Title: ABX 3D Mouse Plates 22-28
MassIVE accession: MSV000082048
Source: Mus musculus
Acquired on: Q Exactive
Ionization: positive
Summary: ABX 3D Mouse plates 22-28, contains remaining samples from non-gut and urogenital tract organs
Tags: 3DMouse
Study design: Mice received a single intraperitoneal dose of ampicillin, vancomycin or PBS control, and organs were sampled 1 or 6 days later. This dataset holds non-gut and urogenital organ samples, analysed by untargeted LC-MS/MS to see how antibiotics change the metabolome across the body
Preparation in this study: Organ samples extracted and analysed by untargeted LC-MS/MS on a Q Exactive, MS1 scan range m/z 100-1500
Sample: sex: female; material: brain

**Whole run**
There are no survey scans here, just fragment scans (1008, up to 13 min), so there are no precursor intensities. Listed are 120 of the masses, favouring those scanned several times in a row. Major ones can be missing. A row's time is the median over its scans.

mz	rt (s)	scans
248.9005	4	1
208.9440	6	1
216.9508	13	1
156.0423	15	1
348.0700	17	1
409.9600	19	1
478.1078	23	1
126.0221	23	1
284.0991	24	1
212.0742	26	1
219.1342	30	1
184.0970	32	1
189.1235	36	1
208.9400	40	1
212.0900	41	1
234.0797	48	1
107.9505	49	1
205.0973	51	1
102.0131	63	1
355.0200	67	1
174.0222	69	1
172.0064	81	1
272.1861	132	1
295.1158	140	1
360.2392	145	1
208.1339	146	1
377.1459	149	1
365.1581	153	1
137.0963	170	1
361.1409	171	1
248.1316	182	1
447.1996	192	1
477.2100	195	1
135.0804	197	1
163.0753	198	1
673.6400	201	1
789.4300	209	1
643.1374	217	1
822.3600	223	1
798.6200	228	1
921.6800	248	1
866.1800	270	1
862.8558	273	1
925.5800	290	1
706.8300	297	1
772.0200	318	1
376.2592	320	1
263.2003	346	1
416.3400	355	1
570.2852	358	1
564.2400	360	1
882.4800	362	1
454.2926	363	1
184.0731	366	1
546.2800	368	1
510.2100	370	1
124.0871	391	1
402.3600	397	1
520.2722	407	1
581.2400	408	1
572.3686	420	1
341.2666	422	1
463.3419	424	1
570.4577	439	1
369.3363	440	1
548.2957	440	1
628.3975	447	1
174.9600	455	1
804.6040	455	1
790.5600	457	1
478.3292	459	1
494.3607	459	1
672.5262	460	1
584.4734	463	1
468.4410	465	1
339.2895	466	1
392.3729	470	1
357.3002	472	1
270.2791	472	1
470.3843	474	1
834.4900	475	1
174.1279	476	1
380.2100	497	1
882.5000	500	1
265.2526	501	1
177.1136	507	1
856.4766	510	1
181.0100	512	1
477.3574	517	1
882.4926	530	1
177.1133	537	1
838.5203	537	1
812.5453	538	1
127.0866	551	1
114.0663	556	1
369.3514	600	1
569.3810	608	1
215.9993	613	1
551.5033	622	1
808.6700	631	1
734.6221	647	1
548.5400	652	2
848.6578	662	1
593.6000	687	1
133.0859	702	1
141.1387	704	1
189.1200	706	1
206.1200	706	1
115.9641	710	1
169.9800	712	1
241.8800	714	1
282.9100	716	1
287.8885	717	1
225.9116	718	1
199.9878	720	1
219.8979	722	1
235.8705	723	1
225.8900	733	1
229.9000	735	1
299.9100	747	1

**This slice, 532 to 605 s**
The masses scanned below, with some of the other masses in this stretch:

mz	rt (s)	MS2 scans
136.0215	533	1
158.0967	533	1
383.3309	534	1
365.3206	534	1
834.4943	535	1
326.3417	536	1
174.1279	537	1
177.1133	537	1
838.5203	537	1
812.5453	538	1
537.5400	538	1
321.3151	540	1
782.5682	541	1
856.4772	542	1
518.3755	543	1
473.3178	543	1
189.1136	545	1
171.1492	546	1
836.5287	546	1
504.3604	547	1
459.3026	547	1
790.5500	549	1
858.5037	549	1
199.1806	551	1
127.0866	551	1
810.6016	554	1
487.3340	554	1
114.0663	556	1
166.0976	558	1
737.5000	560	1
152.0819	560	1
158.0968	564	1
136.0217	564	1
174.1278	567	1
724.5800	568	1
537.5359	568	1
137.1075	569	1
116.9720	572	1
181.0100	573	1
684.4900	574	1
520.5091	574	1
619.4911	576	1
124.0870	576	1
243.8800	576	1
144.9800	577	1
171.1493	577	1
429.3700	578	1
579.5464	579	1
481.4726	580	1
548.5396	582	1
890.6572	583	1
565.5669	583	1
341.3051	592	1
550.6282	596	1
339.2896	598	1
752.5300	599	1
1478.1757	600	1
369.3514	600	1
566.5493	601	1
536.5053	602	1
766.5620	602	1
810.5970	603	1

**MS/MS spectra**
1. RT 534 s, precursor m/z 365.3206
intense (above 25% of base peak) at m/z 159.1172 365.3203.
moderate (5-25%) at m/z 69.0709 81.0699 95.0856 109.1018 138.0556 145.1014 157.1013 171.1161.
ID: Tentative composition C27H41+.
Peaks: 365.3203 precursor; 171.1161 C13H15+; 159.1172 C12H15+; 157.1013 C12H13+; 145.1014 C11H13+; 109.1018 C8H13+; 95.0856 C7H11+; 81.0699 C6H9+; 69.0709 C5H9+

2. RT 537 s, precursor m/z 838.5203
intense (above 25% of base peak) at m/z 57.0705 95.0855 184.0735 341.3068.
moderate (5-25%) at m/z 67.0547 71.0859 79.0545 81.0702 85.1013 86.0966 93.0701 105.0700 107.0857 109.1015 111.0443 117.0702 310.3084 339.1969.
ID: Small ions: 117.0702 C9H9+, 111.0443 C6H7O2+, 109.1015 C8H13+, 107.0857 C8H11+, 105.0700 C8H9+, 95.0855 C7H11+, 93.0701 C7H9+, 86.0966 C5H12N+, 85.1013 C6H13+, 81.0702 C6H9+, 79.0545 C6H7+, 71.0859 C5H11+, 67.0547 C5H7+, 57.0705 C4H9+.

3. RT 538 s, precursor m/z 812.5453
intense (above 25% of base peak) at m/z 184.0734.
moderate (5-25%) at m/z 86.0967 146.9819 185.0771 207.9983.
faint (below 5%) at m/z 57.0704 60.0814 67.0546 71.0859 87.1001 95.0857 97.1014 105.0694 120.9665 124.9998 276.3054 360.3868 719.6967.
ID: The ion is C44H79NO10P+. Likely class: Glycerophospholipids. This scan alone may not settle the call.
Peaks: 184.0734 C5H15NO4P+; 86.0967 C5H12N+

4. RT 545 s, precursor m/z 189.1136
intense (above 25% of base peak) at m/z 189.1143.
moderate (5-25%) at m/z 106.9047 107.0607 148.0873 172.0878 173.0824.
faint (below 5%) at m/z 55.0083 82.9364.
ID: The ion is C10H13N4+.
Peaks: 189.1143 precursor; 173.0824 C9H9N4+ (CH4 lost); 172.0878 C10H10N3+ (NH3 lost); 148.0873 C8H10N3+ (C2H3N lost); 107.0607 C6H7N2+ (C4H6N2 lost)

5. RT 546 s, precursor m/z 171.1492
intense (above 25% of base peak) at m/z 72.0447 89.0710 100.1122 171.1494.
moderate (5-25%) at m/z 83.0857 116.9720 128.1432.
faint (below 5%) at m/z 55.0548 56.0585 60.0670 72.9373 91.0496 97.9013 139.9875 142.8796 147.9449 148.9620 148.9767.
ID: Likely formula C9H18N2O ([M+H]+, ion C9H19N2O+).
Peaks: 171.1494 precursor; 128.1432 C8H18N+ (HNCO lost); 100.1122 C6H14N+ (C3H5NO lost); 89.0710 C3H9N2O+ (C6H10 lost); 83.0857 C6H11+ (C3H8N2O lost); 72.0447 C3H6NO+ (C6H13N lost)

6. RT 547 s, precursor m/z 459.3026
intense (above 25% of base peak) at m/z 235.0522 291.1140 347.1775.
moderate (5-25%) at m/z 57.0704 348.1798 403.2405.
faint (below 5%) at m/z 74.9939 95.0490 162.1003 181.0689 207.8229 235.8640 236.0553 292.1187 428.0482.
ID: Likely formula C28H43O3P ([M+H]+, ion C28H44O3P+). Likely class: Benzene and substituted derivatives.
Peaks: 403.2405 C24H36O3P+ (C4H8 lost); 347.1775 C20H28O3P+; 291.1140 C16H20O3P+; 235.0522 C12H12O3P+; 57.0704 C4H9+
Candidates for C28H43O3P [M+H]+, with the chance of each: bis(2,4-ditert-butylphenyl) hydrogen phosphite, CC(C)(C)c1ccc(OP(O)Oc2ccc(C(C)(C)C)cc2C(C)(C)C)c(C(C)(C)C)c1 (0.49); bis(3,5-ditert-butylphenyl) hydrogen phosphite, CC(C)(C)c1cc(OP(O)Oc2cc(C(C)(C)C)cc(C(C)(C)C)c2)cc(C(C)(C)C)c1 (0.03); bis(3,4-ditert-butylphenyl) hydrogen phosphite, CC(C)(C)c1ccc(OP(O)Oc2ccc(C(C)(C)C)c(C(C)(C)C)c2)cc1C(C)(C)C (0.03); something else (0.45)

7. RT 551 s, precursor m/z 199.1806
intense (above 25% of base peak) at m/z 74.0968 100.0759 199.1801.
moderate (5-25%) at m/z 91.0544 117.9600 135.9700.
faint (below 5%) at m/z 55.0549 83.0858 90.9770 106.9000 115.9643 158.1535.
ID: Likely formula C11H22N2O ([M+H]+, ion C11H23N2O+). Likely class: Organic carbonic acids and derivatives.
Peaks: 199.1801 precursor; 158.1535 C9H20NO+ (C2H3N lost); 100.0759 C5H10NO+ (C6H13N lost); 91.0544 C7H7+; 74.0968 C4H12N+
Candidates for C11H22N2O [M+H]+, with the chance of each: 3-cyclohexyl-1,1-diethylurea, CCN(CC)C(=O)NC1CCCCC1 (0.38); something else (0.62)

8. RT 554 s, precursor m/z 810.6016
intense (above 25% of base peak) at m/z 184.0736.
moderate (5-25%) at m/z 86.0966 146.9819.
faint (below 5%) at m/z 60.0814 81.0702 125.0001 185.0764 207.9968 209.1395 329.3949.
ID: Likely formula C46H84NO8P ([M+H]+, ion C46H85NO8P+). Likely class: Glycerophospholipids.
Peaks: 184.0736 C5H15NO4P+; 125.0001 C2H6O4P+; 86.0966 C5H12N+

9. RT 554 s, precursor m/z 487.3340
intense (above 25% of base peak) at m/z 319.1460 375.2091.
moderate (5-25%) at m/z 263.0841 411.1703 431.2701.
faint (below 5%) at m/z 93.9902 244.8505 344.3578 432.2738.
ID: Likely formula C30H47O3P ([M+H]+, ion C30H48O3P+). Likely class: Benzene and substituted derivatives.
Peaks: 431.2701 C26H40O3P+ (C4H8 lost); 375.2091 C22H32O3P+; 319.1460 C18H24O3P+; 263.0841 C14H16O3P+
Candidates for C30H47O3P [M+H]+, with the chance of each: CCP(=O)(Oc1ccc(C(C)(C)C)cc1C(C)(C)C)Oc1ccc(C(C)(C)C)cc1C(C)(C)C (in silico) (0.08); bis(2,4-ditert-butyl-6-methylphenyl) hydrogen phosphite, Cc1cc(C(C)(C)C)cc(C(C)(C)C)c1OP(O)Oc1c(C)cc(C(C)(C)C)cc1C(C)(C)C (0.06); bis(2,4-ditert-butylphenyl) ethyl phosphite, CCOP(Oc1ccc(C(C)(C)C)cc1C(C)(C)C)Oc1ccc(C(C)(C)C)cc1C(C)(C)C (0.04); bis(2,6-ditert-butyl-4-methylphenyl) hydrogen phosphite, Cc1cc(C(C)(C)C)c(OP(O)Oc2c(C(C)(C)C)cc(C)cc2C(C)(C)C)c(C(C)(C)C)c1 (0.04); something else (0.78)

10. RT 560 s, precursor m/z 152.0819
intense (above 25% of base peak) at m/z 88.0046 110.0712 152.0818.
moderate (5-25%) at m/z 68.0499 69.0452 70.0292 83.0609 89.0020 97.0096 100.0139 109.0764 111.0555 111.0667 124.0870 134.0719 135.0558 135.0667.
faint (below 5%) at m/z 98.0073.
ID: The ion is C7H10N3O+.
Peaks: 152.0818 precursor; 135.0558 C7H7N2O+ (NH3 lost); 134.0719 C7H8N3+ (H2O lost); 124.0870 C6H10N3+ (CO lost); 111.0555 C5H7N2O+ (C2H3N lost); 110.0712 C5H8N3+ (C2H2O lost); 109.0764 C6H9N2+ (HNCO lost); 83.0609 C4H7N2+ (C3H3NO lost); 70.0292 C3H4NO+ (C4H6N2 lost); 69.0452 C3H5N2+ (C4H5NO lost); 68.0499 C4H6N+ (C3H4N2O lost)

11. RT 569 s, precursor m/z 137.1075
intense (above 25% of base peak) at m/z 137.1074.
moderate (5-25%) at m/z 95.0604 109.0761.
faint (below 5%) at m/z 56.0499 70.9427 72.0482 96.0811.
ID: The ion is C8H13N2+.
Peaks: 137.1074 precursor; 109.0761 C6H9N2+ (C2H4 lost); 96.0811 C6H10N+ (C2H3N lost); 95.0604 C5H7N2+ (C3H6 lost); 56.0499 C3H6N+ (C5H7N lost)

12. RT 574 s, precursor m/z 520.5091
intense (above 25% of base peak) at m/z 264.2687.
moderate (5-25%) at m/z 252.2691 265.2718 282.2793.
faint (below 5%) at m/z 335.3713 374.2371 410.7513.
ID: [M+H-H2O]+ of Cer 18:1;O2/16:0, C34H67NO3 (rule-based lipid annotation). Double-bond positions are not determined.
Peaks: 282.2793 C18H36NO+; 264.2687 C18H34N+; 252.2691 C17H34N+

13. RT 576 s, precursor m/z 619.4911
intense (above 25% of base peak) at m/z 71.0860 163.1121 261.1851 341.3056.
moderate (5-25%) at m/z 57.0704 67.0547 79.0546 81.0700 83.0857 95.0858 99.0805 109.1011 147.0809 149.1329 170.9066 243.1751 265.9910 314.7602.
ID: Small ions: 163.1121 C11H15O+, 149.1329 C11H17+, 109.1011 C8H13+, 99.0805 C6H11O+, 95.0858 C7H11+, 83.0857 C6H11+, 81.0700 C6H9+, 79.0546 C6H7+, 71.0860 C5H11+, 67.0547 C5H7+, 57.0704 C4H9+. Candidate ion formulas, none certain: C38H67O6+, score 0.27.

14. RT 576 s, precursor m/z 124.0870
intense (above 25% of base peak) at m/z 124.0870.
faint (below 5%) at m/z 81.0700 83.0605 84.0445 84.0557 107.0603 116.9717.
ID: The ion is C6H10N3+. Likely class: Diazines.
Peaks: 124.0870 precursor; 107.0603 C6H7N2+ (NH3 lost); 84.0557 C3H6N3+ (C3H4 lost); 83.0605 C4H7N2+ (C2H3N lost)

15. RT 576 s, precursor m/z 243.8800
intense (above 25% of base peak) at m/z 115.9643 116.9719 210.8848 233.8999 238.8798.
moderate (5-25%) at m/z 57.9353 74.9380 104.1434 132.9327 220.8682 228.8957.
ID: Likely inorganic or metal-containing ion.

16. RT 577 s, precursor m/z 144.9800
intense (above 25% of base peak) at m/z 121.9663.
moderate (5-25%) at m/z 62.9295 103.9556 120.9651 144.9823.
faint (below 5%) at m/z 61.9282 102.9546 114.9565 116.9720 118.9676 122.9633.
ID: Likely inorganic or metal-containing ion.

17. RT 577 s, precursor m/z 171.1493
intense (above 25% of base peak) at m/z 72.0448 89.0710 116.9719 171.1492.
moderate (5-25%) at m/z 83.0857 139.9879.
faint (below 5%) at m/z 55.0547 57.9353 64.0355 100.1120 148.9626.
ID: [M+H]+ of C9H18N2O; best candidate, uncertain: 3-Cyclohexyl-1,1-dimethylurea, CN(C)C(=O)NC1CCCCC1.
Peaks: 171.1492 precursor; 100.1120 C6H14N+ (C3H5NO lost); 89.0710 C3H9N2O+ (C6H10 lost); 83.0857 C6H11+ (C3H8N2O lost); 72.0448 C3H6NO+ (C6H13N lost); 55.0547 C4H7+
Candidates for C9H18N2O [M+H]+, with the chance of each: 3-Cyclohexyl-1,1-dimethylurea, CN(C)C(=O)NC1CCCCC1 (0.57); something else (0.43)

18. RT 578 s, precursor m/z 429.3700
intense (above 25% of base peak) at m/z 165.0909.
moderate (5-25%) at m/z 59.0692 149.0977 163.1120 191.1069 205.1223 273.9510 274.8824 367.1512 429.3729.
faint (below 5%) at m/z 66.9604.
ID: The ion is C29H49O2+. Likely class: Prenol lipids.
Peaks: 429.3729 precursor; 205.1223 C13H17O2+; 191.1069 C12H15O2+; 165.0909 C10H13O2+; 163.1120 C11H15O+
Candidates for C29H48O2 [M+H]+, with the chance of each: Cc1c(C)c2c(c(C)c1O)CCC(C)(C=CCC(C)CCCC(C)CCCC(C)C)O2 (0.26); something else (0.74)

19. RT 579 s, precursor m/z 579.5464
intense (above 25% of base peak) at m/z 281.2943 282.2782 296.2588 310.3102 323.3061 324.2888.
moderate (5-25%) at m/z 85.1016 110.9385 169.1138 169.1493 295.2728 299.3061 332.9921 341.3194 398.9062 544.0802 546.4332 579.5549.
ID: Likely formula C36H70N2O3 ([M+H]+, ion C36H71N2O3+). Likely class: Fatty Acyls.
Peaks: 324.2888 C20H38NO2+; 323.3061 C20H39N2O+; 310.3102 C20H40NO+; 299.3061 C18H39N2O+; 296.2588 C18H34NO2+; 282.2782 C18H36NO+; 281.2943 C18H37N2+; 85.1016 C6H13+
Candidates for C36H70N2O3 [M+H]+, with the chance of each: CCCCCCCCCCCCCCCC(=O)NCCN(C(C)=O)C(=O)CCCCCCCCCCCCCCC (in silico) (0.22); something else (0.78)

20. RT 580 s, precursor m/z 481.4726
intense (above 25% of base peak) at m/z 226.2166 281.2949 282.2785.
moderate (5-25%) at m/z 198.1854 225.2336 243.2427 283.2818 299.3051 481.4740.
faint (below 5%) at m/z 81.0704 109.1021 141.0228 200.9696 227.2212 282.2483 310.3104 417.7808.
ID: Likely formula C30H60N2O2 ([M+H]+, ion C30H61N2O2+).
Peaks: 481.4740 precursor; 299.3051 C18H39N2O+; 282.2785 C18H36NO+; 281.2949 C18H37N2+; 243.2427 C14H31N2O+; 226.2166 C14H28NO+; 225.2336 C14H29N2+; 198.1854 C12H24NO+
Candidates for C30H60N2O2 [M+H]+, with the chance of each: CCCCCCCCCCCCCCCC(=O)NCCNC(=O)CCCCCCCCCCC (in silico) (0.18); something else (0.82)

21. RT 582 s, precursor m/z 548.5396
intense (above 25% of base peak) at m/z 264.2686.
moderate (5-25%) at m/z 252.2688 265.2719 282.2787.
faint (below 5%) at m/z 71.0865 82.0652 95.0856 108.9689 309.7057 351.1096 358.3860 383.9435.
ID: Lipid: Cer 18:1;O2/18:0 (C36H71NO3, [M+H-H2O]+). Double-bond positions are not determined.
Peaks: 282.2787 C18H36NO+; 264.2686 C18H34N+; 252.2688 C17H34N+

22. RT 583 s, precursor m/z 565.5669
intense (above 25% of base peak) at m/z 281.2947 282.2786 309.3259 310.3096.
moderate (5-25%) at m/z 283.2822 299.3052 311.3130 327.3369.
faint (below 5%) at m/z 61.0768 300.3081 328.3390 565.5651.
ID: [M+H]+ of C36H72N2O2; probably N-[2-(hexadecanoylamino)ethyl]octadecanamide, CCCCCCCCCCCCCCCCCC(=O)NCCNC(=O)CCCCCCCCCCCCCCC or a near isomer. Likely class: Fatty Acyls.
Peaks: 565.5651 precursor; 327.3369 C20H43N2O+; 310.3096 C20H40NO+; 309.3259 C20H41N2+; 299.3052 C18H39N2O+; 282.2786 C18H36NO+; 281.2947 C18H37N2+

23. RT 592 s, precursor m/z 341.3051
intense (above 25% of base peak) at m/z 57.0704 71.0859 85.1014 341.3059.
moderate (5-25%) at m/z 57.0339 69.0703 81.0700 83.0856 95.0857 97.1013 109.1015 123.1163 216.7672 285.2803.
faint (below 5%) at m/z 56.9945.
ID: Likely the lipid MG 18:0 (C21H42O4, [M+H-H2O]+).
Peaks: 341.3059 precursor; 285.2803 C18H37O2+ (C3H4O lost); 123.1163 C9H15+; 109.1015 C8H13+; 97.1013 C7H13+; 95.0857 C7H11+; 85.1014 C6H13+; 83.0856 C6H11+; 81.0700 C6H9+; 71.0859 C5H11+; 69.0703 C5H9+; 57.0704 C4H9+; 57.0339 C3H5O+

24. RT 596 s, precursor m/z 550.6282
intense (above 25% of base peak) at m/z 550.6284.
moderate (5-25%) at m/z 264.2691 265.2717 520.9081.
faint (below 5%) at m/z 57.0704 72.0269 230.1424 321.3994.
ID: The ion is C38H80N+.

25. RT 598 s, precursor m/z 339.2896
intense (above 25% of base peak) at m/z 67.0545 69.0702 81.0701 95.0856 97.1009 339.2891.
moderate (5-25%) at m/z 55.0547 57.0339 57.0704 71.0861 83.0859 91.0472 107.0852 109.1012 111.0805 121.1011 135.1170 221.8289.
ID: Likely formula C21H40O4 ([M+H-H2O]+, ion C21H39O3+). Likely class: Glycerolipids.
Peaks: 339.2891 precursor; 135.1170 C10H15+; 121.1011 C9H13+; 111.0805 C7H11O+; 109.1012 C8H13+; 107.0852 C8H11+; 97.1009 C7H13+; 95.0856 C7H11+; 83.0859 C6H11+; 81.0701 C6H9+; 71.0861 C5H11+; 69.0702 C5H9+; 67.0545 C5H7+; 57.0704 C4H9+; 57.0339 C3H5O+; 55.0547 C4H7+

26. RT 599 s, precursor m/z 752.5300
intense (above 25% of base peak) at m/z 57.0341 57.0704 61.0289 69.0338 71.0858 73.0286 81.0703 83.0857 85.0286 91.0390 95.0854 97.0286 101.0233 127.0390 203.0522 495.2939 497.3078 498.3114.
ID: Small ions: 127.0390 C6H7O3+, 101.0233 C4H5O3+, 97.0286 C5H5O2+, 95.0854 C7H11+, 91.0390 C3H7O3+, 85.0286 C4H5O2+, 83.0857 C6H11+, 81.0703 C6H9+, 73.0286 C3H5O2+, 71.0858 C5H11+, 69.0338 C4H5O+, 61.0289 C2H5O2+, 57.0704 C4H9+, 57.0341 C3H5O+. Candidate ion formulas, none certain: C40H75NNaO10+, score 0.16.

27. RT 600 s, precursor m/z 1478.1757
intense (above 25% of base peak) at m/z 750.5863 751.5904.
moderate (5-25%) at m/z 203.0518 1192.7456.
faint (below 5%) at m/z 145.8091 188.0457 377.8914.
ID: Tentative composition C84H162N2NaO16+. Another ion of the same compound would help confirm this. Some main peaks are unassigned, so the spectrum may be mixed.

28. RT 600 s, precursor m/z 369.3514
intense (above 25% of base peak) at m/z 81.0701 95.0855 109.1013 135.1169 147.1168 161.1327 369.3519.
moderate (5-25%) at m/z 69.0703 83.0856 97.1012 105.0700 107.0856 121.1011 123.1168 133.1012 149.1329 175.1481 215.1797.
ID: The ion is C27H45+. Likely class: Steroids and steroid derivatives.
Peaks: 369.3519 precursor; 215.1797 C16H23+; 175.1481 C13H19+; 161.1327 C12H17+; 149.1329 C11H17+; 147.1168 C11H15+; 135.1169 C10H15+; 133.1012 C10H13+; 123.1168 C9H15+; 121.1011 C9H13+; 109.1013 C8H13+; 107.0856 C8H11+; 105.0700 C8H9+; 97.1012 C7H13+; 95.0855 C7H11+; 83.0856 C6H11+; 81.0701 C6H9+; 69.0703 C5H9+

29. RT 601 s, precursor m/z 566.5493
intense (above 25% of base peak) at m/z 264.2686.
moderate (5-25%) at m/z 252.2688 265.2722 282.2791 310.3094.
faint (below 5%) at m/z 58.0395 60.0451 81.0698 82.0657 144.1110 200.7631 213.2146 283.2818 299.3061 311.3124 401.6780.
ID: Level 3: Cer 18:1;O2/18:0 | C36H71NO3 | [M+H]+. Double-bond positions are not determined.
Peaks: 310.3094 C20H40NO+; 282.2791 C18H36NO+; 264.2686 C18H34N+; 252.2688 C17H34N+

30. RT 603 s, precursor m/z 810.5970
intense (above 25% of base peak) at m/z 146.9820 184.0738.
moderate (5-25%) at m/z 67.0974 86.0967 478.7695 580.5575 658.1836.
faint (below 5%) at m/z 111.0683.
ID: Tentative composition C44H86NNaO8P+. Likely class: Glycerophospholipids. Another ion of the same compound would help confirm this.
Peaks: 146.9820 C2H5NaO4P+; 86.0967 C5H12N+

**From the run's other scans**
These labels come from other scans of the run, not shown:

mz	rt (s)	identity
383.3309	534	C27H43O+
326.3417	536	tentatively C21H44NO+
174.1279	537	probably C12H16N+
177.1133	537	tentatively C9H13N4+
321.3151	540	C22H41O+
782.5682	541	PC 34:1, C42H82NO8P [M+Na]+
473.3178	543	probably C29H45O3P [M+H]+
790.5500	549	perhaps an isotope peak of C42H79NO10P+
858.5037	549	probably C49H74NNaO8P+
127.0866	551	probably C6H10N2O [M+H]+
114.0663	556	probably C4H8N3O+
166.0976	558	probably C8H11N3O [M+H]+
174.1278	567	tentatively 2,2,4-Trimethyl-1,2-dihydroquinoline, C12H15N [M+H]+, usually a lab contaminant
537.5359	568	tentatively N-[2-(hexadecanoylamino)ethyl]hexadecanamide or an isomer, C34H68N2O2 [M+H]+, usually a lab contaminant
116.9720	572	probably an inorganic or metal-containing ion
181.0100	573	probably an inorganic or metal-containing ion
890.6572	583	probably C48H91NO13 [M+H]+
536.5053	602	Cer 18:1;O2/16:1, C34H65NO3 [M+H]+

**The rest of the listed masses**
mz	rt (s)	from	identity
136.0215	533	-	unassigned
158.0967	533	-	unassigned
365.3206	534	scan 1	tentatively C27H41+
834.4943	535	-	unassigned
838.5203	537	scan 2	unassigned
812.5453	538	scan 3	probably C44H79NO10P+
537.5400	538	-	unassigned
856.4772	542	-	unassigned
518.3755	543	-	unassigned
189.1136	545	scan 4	C10H13N4+
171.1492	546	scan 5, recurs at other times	probably C9H18N2O [M+H]+ (perhaps background, or a peak's tail)
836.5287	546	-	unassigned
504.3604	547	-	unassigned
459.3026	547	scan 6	probably C28H43O3P [M+H]+
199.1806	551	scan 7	probably C11H22N2O [M+H]+
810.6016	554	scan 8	probably C46H84NO8P [M+H]+
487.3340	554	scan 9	probably C30H47O3P [M+H]+
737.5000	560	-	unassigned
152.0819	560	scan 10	C7H10N3O+
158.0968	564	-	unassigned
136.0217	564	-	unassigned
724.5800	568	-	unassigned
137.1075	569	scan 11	C8H13N2+
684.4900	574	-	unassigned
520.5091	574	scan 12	Cer 18:1;O2/16:0, C34H67NO3 [M+H-H2O]+
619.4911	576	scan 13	unassigned
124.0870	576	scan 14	C6H10N3+
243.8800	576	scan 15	probably an inorganic or metal-containing ion
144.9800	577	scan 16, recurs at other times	probably an inorganic or metal-containing ion (perhaps background, or a peak's tail)
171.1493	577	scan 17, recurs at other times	tentatively 3-Cyclohexyl-1,1-dimethylurea, C9H18N2O [M+H]+ (perhaps background, or a peak's tail)
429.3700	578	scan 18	C29H49O2+
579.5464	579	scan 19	probably C36H70N2O3 [M+H]+
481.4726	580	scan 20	probably C30H60N2O2 [M+H]+
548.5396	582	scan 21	Cer 18:1;O2/18:0, C36H71NO3 [M+H-H2O]+
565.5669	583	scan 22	likely N-[2-(hexadecanoylamino)ethyl]octadecanamide or an isomer, C36H72N2O2 [M+H]+, usually a lab contaminant
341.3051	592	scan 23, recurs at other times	likely MG 18:0, C21H42O4 [M+H-H2O]+ (perhaps background, or a peak's tail)
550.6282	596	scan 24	probably C38H80N+
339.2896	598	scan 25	probably C21H40O4 [M+H-H2O]+
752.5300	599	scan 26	unassigned
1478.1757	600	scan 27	tentatively C84H162N2NaO16+ (the spectrum may be mixed)
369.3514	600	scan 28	C27H45+
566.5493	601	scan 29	Cer 18:1;O2/18:0, C36H71NO3 [M+H]+
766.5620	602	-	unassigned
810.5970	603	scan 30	tentatively C44H86NNaO8P+